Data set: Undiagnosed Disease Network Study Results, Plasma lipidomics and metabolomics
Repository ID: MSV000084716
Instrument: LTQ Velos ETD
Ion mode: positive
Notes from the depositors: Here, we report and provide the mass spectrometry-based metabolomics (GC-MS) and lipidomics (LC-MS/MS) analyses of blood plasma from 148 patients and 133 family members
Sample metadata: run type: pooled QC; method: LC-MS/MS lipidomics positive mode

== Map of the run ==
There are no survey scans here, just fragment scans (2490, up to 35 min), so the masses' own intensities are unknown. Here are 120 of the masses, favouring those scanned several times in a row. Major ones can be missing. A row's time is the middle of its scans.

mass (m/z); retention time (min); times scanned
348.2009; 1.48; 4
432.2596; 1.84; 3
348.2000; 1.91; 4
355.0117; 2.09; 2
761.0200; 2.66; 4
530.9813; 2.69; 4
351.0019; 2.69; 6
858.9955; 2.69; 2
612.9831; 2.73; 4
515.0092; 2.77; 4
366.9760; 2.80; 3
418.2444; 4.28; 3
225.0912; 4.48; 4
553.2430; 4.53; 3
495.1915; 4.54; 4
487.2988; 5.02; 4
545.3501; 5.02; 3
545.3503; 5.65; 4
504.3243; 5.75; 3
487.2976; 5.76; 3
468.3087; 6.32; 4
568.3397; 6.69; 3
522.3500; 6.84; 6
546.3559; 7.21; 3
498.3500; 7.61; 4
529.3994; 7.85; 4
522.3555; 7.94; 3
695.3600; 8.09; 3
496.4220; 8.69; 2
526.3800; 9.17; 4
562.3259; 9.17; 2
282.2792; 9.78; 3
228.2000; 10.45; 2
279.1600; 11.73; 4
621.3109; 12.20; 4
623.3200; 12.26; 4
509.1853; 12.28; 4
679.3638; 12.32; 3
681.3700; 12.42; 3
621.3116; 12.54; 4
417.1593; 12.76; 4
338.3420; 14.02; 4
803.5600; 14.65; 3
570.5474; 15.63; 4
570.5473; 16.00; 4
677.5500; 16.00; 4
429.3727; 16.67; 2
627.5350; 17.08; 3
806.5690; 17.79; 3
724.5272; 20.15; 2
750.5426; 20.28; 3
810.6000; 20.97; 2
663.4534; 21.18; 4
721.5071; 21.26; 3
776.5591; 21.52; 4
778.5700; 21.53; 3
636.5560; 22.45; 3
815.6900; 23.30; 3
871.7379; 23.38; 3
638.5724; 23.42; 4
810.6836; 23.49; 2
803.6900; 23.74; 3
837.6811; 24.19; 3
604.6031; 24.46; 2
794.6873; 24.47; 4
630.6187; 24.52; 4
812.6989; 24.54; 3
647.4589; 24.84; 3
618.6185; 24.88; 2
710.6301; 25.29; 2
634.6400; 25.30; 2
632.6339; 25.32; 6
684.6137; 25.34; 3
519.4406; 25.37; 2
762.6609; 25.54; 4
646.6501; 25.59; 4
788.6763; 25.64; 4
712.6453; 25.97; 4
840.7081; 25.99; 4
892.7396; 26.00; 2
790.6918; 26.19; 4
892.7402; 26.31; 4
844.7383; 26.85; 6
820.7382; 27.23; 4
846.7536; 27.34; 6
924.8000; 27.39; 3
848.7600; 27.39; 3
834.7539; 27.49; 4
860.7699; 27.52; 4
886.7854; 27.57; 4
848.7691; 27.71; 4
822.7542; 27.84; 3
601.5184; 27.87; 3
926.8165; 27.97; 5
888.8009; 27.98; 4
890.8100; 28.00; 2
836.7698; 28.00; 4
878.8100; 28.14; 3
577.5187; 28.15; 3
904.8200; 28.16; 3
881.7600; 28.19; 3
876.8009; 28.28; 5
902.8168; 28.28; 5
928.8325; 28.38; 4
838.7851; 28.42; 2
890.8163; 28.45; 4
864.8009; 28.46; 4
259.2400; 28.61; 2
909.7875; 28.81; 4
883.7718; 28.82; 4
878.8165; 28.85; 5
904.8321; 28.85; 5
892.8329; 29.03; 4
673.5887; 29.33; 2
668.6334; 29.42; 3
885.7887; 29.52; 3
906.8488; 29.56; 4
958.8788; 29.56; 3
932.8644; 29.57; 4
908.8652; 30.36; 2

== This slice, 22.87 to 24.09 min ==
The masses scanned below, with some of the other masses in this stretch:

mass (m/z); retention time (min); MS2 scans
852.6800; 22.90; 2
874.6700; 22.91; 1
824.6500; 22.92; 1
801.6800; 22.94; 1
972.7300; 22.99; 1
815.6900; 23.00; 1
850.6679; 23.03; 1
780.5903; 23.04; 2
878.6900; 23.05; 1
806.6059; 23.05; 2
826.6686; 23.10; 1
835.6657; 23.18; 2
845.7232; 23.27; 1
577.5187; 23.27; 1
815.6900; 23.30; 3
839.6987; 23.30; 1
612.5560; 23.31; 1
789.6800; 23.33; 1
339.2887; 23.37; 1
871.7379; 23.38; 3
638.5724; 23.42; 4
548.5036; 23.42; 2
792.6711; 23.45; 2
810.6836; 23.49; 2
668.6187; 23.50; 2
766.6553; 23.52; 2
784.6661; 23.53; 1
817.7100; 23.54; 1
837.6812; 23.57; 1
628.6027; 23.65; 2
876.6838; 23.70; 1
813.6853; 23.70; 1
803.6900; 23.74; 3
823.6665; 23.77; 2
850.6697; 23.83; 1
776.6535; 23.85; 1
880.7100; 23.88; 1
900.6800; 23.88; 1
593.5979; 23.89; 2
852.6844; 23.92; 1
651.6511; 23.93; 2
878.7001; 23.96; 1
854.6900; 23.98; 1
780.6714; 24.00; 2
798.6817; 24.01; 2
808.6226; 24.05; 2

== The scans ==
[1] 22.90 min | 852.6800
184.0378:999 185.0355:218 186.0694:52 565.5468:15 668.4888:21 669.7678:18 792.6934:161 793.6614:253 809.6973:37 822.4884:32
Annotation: Ion C50H95NO7P+, likely [M+H]+ of C50H94NO7P; structure open. Class: Glycerophospholipids. A better scan would help confirm this.
Annotated peaks:
- 184.0378 C4H11NO5P+
- 185.0355 C8H10O3P+

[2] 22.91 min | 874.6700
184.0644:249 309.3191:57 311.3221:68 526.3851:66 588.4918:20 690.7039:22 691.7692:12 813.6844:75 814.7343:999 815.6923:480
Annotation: Ion formula probably C52H93NO7P+. A better scan would help confirm this.

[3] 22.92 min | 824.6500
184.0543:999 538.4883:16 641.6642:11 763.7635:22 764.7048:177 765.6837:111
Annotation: Ion formula probably C48H91NO7P+. A better scan would help confirm this. Much of the strong signal is not assigned to this ion.

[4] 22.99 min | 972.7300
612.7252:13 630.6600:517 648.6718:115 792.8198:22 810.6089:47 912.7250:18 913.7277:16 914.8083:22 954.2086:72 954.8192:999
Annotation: Ion formula probably C54H102NO13+. A better scan would help confirm this. Much of the strong signal is not assigned to this ion.

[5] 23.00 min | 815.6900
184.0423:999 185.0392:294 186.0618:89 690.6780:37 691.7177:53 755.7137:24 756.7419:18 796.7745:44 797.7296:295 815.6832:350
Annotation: Ion formula probably C47H94N2O6P+. What was isolated is the M+2 isotope of that ion.

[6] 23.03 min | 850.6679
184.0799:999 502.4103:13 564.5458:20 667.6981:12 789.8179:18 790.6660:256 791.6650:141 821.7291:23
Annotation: The ion is C50H93NO7P+. A better scan would help confirm this.

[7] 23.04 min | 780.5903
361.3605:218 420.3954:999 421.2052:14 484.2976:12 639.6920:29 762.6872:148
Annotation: Ion formula probably C45H83NO7P+.

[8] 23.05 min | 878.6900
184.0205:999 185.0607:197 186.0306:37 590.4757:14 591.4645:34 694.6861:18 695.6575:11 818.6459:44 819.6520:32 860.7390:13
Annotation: Ion formula probably C52H95NO7P+. What was isolated is the M+2 isotope of that ion.

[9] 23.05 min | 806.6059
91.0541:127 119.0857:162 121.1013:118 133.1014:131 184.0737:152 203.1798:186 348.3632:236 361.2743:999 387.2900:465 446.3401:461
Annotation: The ion is C47H85NO7P+. Class: Glycerophospholipids.
Annotated peaks:
- 91.0541 C7H7+
- 119.0857 C9H11+
- 121.1013 C9H13+
- 133.1014 C10H13+
- 184.0737 C5H15NO4P+
- 203.1798 C15H23+
- 348.3632 C24H46N+
- 361.2743 C23H37O3+
- 387.2900 C25H39O3+
- 446.3401 C24H49NO4P+

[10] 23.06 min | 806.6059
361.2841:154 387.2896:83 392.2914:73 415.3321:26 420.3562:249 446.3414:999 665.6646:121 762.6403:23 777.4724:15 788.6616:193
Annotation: The ion is C47H85NO7P+. A better scan would help confirm this.
Annotated peaks:
- 387.2896 C25H39O3+
- 392.2914 C20H43NO4P+
- 446.3414 C24H49NO4P+

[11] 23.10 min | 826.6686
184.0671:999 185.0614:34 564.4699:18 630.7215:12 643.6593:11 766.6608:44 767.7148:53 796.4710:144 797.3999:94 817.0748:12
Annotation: Ion formula probably C48H93NO7P+. A better scan would help confirm this. Much of the strong signal is not assigned to this ion.

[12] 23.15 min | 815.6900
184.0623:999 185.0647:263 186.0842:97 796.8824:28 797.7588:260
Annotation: Ion formula probably C47H94N2O6P+. What was isolated is the M+2 isotope of that ion.

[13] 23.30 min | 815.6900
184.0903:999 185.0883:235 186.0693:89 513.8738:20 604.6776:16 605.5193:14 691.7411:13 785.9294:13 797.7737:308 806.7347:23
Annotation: Ion formula probably C47H94N2O6P+. What was isolated is the M+2 isotope of that ion.

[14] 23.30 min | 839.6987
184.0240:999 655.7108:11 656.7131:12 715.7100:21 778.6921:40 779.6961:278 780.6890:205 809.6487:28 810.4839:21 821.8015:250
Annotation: Ion formula probably C49H96N2O6P+. A better scan would help confirm this.

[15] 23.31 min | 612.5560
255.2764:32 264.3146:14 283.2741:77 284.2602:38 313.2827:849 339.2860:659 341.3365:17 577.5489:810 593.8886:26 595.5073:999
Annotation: Likely inorganic or metal-containing ion.

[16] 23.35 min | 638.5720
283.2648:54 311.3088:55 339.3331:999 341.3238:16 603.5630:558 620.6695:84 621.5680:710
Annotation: Ion formula probably C39H76NO5+.

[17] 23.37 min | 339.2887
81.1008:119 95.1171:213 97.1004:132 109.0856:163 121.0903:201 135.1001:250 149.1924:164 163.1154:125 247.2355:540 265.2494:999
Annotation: Ion formula probably C21H39O3+. A better scan would help confirm this.

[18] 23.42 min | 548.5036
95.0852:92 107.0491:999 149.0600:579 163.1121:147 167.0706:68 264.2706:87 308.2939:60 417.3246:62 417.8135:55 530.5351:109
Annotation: [M+NH4]+ of C35H62O3; probably Irganox 1076, CCCCCCCCCCCCCCCCCCOC(=O)CCc1cc(C(C)(C)C)c(O)c(C(C)(C)C)c1 or a near isomer.
Annotated peaks:
- 95.0852 C7H11+
- 107.0491 C7H7O+
- 149.0600 C9H9O2+
- 163.1121 C11H15O+
- 167.0706 C9H11O3+
- 308.2939 C20H38NO+

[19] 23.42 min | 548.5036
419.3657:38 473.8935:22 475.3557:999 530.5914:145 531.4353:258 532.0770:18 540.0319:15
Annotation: The ion is C35H66NO3+. A better scan would help confirm this. Much of the strong signal is not assigned to this ion.

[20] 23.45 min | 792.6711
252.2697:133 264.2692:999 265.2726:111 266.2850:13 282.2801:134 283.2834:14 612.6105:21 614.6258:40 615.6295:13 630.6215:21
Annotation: Likely the lipid HexCer 42:2;O2 (C48H91NO8, [M+H-H2O]+).
Annotated peaks:
- 252.2697 C17H34N+
- 264.2692 C18H34N+
- 282.2801 C18H36NO+

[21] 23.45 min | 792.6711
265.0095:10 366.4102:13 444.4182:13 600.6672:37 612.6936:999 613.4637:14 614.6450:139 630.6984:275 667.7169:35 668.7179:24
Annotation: Ion formula probably C48H90NO7+. A better scan would help confirm this. Much of the strong signal is not assigned to this ion.

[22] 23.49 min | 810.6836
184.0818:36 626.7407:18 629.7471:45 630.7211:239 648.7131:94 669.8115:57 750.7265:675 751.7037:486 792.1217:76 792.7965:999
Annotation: The ion is C48H92NO8+. A better scan would help confirm this. Much of the strong signal is not assigned to this ion.

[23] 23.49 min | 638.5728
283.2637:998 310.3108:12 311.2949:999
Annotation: Ion C39H76NO5+, likely [M+NH4]+ of C39H72O5; structure open. A better scan would help confirm this.
Annotated peaks:
- 283.2637 C18H35O2+
- 311.2949 C20H39O2+

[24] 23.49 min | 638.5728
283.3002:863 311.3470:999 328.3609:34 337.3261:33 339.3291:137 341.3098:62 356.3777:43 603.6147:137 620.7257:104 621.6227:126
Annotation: Ion formula probably C39H76NO5+. A better scan would help confirm this.

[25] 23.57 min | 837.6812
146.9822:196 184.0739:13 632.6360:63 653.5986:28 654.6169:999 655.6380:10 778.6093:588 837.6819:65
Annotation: Likely the lipid SM 42:1;O2 (C47H95N2O6P, [M+Na]+).
Annotated peaks:
- 146.9822 C2H5NaO4P+
- 632.6360 C42H82NO2+
- 778.6093 C44H86NNaO6P+
- 837.6819 C47H95N2NaO6P+ (precursor)

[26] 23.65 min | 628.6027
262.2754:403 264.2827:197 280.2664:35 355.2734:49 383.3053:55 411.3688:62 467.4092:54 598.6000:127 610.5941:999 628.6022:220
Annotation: Ion C42H78NO2+, likely [M+H-H2O]+ of C42H79NO3; structure open. A better scan would help confirm this.
Annotated peaks:
- 610.5941 C42H76NO+
- 628.6022 C42H78NO2+ (precursor)

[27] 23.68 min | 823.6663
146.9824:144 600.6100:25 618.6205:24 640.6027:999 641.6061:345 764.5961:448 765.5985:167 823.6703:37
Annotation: Ion C46H93N2NaO6P+, likely [M+Na]+ of C46H93N2O6P; structure open. Class: Sphingolipids.
Annotated peaks:
- 146.9824 C2H5NaO4P+
- 764.5961 C43H84NNaO6P+
- 823.6703 C46H93N2NaO6P+ (precursor)

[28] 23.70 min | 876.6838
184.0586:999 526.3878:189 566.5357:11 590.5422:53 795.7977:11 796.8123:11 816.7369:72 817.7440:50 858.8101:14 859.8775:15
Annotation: Ion formula probably C52H95NO7P+. A better scan would help confirm this.

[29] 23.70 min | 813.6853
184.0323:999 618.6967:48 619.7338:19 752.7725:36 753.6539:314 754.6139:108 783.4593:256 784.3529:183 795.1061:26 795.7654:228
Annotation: Ion C47H94N2O6P+, likely [M+H]+ of C47H93N2O6P; structure open. A better scan would help confirm this.
Annotated peaks:
- 753.6539 C46H90O5P+
- 754.6139 C44H85NO6P+

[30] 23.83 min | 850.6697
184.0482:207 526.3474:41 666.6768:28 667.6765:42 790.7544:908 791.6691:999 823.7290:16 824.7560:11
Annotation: Ion formula probably C50H93NO7P+. A better scan would help confirm this.

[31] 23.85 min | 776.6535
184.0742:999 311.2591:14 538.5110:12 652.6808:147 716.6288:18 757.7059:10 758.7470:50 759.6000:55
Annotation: ether phosphatidylcholine; PC O-36:0; C44H90NO7P; [M+H]+. Only the total of carbons and double bonds is known.
Annotated peaks:
- 184.0742 C5H15NO4P+

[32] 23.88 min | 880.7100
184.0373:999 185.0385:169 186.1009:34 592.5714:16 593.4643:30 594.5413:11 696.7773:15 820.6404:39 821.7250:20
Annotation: Ion formula probably C52H97NO7P+. What was isolated is the M+2 isotope of that ion.

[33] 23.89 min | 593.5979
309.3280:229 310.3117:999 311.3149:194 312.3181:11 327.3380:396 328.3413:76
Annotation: [M+H]+ of C38H76N2O2; probably CCCCCCCCCCCCCCCCCC(=O)NCCNC(=O)CCCCCCCCCCCCCCCCC or a near isomer.
Annotated peaks:
- 309.3280 C20H41N2+
- 310.3117 C20H40NO+
- 327.3380 C20H43N2O+

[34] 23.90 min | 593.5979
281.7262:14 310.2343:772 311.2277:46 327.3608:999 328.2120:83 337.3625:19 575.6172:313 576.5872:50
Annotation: The ion is C38H77N2O2+. A better scan would help confirm this. Much of the strong signal is not assigned to this ion.

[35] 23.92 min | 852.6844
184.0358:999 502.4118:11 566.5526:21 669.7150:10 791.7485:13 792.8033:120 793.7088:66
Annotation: Ion formula probably C50H95NO7P+.

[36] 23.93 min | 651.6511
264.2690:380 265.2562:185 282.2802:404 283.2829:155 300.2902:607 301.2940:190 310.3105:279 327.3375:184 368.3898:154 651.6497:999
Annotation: Likely inorganic or metal-containing ion. A better scan would help confirm this.

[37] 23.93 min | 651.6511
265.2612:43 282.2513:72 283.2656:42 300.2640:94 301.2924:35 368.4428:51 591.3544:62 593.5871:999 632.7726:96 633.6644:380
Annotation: Likely inorganic or metal-containing ion. A better scan would help confirm this.

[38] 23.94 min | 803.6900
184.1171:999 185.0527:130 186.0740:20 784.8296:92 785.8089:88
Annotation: Ion formula probably C46H94N2O6P+. What was isolated is the M+2 isotope of that ion.

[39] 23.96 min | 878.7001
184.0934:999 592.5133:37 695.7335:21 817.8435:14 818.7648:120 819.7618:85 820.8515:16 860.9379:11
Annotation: Ion formula probably C52H97NO7P+. A better scan would help confirm this.

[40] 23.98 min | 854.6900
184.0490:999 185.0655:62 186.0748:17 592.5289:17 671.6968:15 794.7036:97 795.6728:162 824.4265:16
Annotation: Ion formula probably C50H95NO7P+. What was isolated is the M+2 isotope of that ion.

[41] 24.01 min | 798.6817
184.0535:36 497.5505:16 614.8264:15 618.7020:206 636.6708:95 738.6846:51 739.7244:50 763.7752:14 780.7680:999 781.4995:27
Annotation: The ion is C47H92NO8+. A better scan would help confirm this. Much of the strong signal is not assigned to this ion.

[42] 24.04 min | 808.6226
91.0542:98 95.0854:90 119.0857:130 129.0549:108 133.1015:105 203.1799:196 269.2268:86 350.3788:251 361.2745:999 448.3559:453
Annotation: The ion is C47H87NO7P+.
Annotated peaks:
- 91.0542 C7H7+
- 95.0854 C7H11+
- 119.0857 C9H11+
- 129.0549 C6H9O3+
- 133.1015 C10H13+
- 203.1799 C15H23+
- 269.2268 C20H29+
- 350.3788 C24H48N+
- 361.2745 C23H37O3+
- 448.3559 C24H51NO4P+

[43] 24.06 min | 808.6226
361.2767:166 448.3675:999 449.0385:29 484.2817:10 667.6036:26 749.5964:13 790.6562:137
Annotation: The ion is C47H87NO7P+. A better scan would help confirm this.
Annotated peaks:
- 361.2767 C26H35N+•

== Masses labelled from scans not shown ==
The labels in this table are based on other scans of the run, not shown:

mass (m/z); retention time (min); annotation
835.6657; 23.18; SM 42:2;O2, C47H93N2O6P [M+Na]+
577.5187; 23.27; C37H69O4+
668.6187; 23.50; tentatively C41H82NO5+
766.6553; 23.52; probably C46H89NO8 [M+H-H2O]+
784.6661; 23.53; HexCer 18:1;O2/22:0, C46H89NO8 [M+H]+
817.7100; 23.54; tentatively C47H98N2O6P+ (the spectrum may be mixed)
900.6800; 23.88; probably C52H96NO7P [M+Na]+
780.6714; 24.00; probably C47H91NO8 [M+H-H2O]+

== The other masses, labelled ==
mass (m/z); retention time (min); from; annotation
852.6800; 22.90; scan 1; probably C50H94NO7P [M+H]+
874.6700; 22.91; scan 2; tentatively C52H93NO7P+
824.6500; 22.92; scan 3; tentatively C48H91NO7P+ (the spectrum may be mixed)
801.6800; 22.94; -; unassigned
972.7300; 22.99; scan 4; tentatively C54H102NO13+ (the spectrum may be mixed)
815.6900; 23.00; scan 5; perhaps an isotope peak of C47H94N2O6P+
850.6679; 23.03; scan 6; probably C50H93NO7P+
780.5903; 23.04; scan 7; tentatively C45H83NO7P+
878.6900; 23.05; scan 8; perhaps an isotope peak of C52H95NO7P+
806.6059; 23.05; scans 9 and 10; C47H85NO7P+
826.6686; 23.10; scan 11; tentatively C48H93NO7P+ (the spectrum may be mixed)
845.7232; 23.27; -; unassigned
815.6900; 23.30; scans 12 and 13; perhaps an isotope peak of C47H94N2O6P+
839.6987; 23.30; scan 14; tentatively C49H96N2O6P+
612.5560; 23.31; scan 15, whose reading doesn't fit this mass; unassigned
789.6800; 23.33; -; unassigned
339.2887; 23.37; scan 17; tentatively C21H39O3+
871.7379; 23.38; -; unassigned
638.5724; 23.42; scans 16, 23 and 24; probably C39H72O5 [M+NH4]+
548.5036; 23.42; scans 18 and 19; likely Irganox 1076 or an isomer, C35H62O3 [M+NH4]+, usually a lab contaminant
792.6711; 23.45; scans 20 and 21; likely HexCer 42:2;O2, C48H91NO8 [M+H-H2O]+
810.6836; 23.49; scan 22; probably C48H92NO8+ (the spectrum may be mixed)
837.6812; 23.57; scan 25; likely SM 42:1;O2, C47H95N2O6P [M+Na]+
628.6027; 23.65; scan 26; probably C42H79NO3 [M+H-H2O]+
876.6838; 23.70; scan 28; tentatively C52H95NO7P+
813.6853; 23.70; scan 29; probably C47H93N2O6P [M+H]+
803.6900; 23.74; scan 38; perhaps an isotope peak of C46H94N2O6P+
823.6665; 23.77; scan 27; probably C46H93N2O6P [M+Na]+
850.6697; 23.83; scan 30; tentatively C50H93NO7P+
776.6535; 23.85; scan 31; PC O-36:0, C44H90NO7P [M+H]+
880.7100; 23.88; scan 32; perhaps an isotope peak of C52H97NO7P+
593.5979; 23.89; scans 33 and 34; likely CCCCCCCCCCCCCCCCCC(=O)NCCNC(=O)CCCCCCCCCCCCCCCCC or an isomer, C38H76N2O2 [M+H]+, usually a lab contaminant
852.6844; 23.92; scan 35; tentatively C50H95NO7P+
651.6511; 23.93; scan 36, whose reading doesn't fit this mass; unassigned
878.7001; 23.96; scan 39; tentatively C52H97NO7P+
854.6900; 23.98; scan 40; perhaps an isotope peak of C50H95NO7P+
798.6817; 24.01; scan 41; probably C47H92NO8+ (the spectrum may be mixed)
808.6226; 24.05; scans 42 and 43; C47H87NO7P+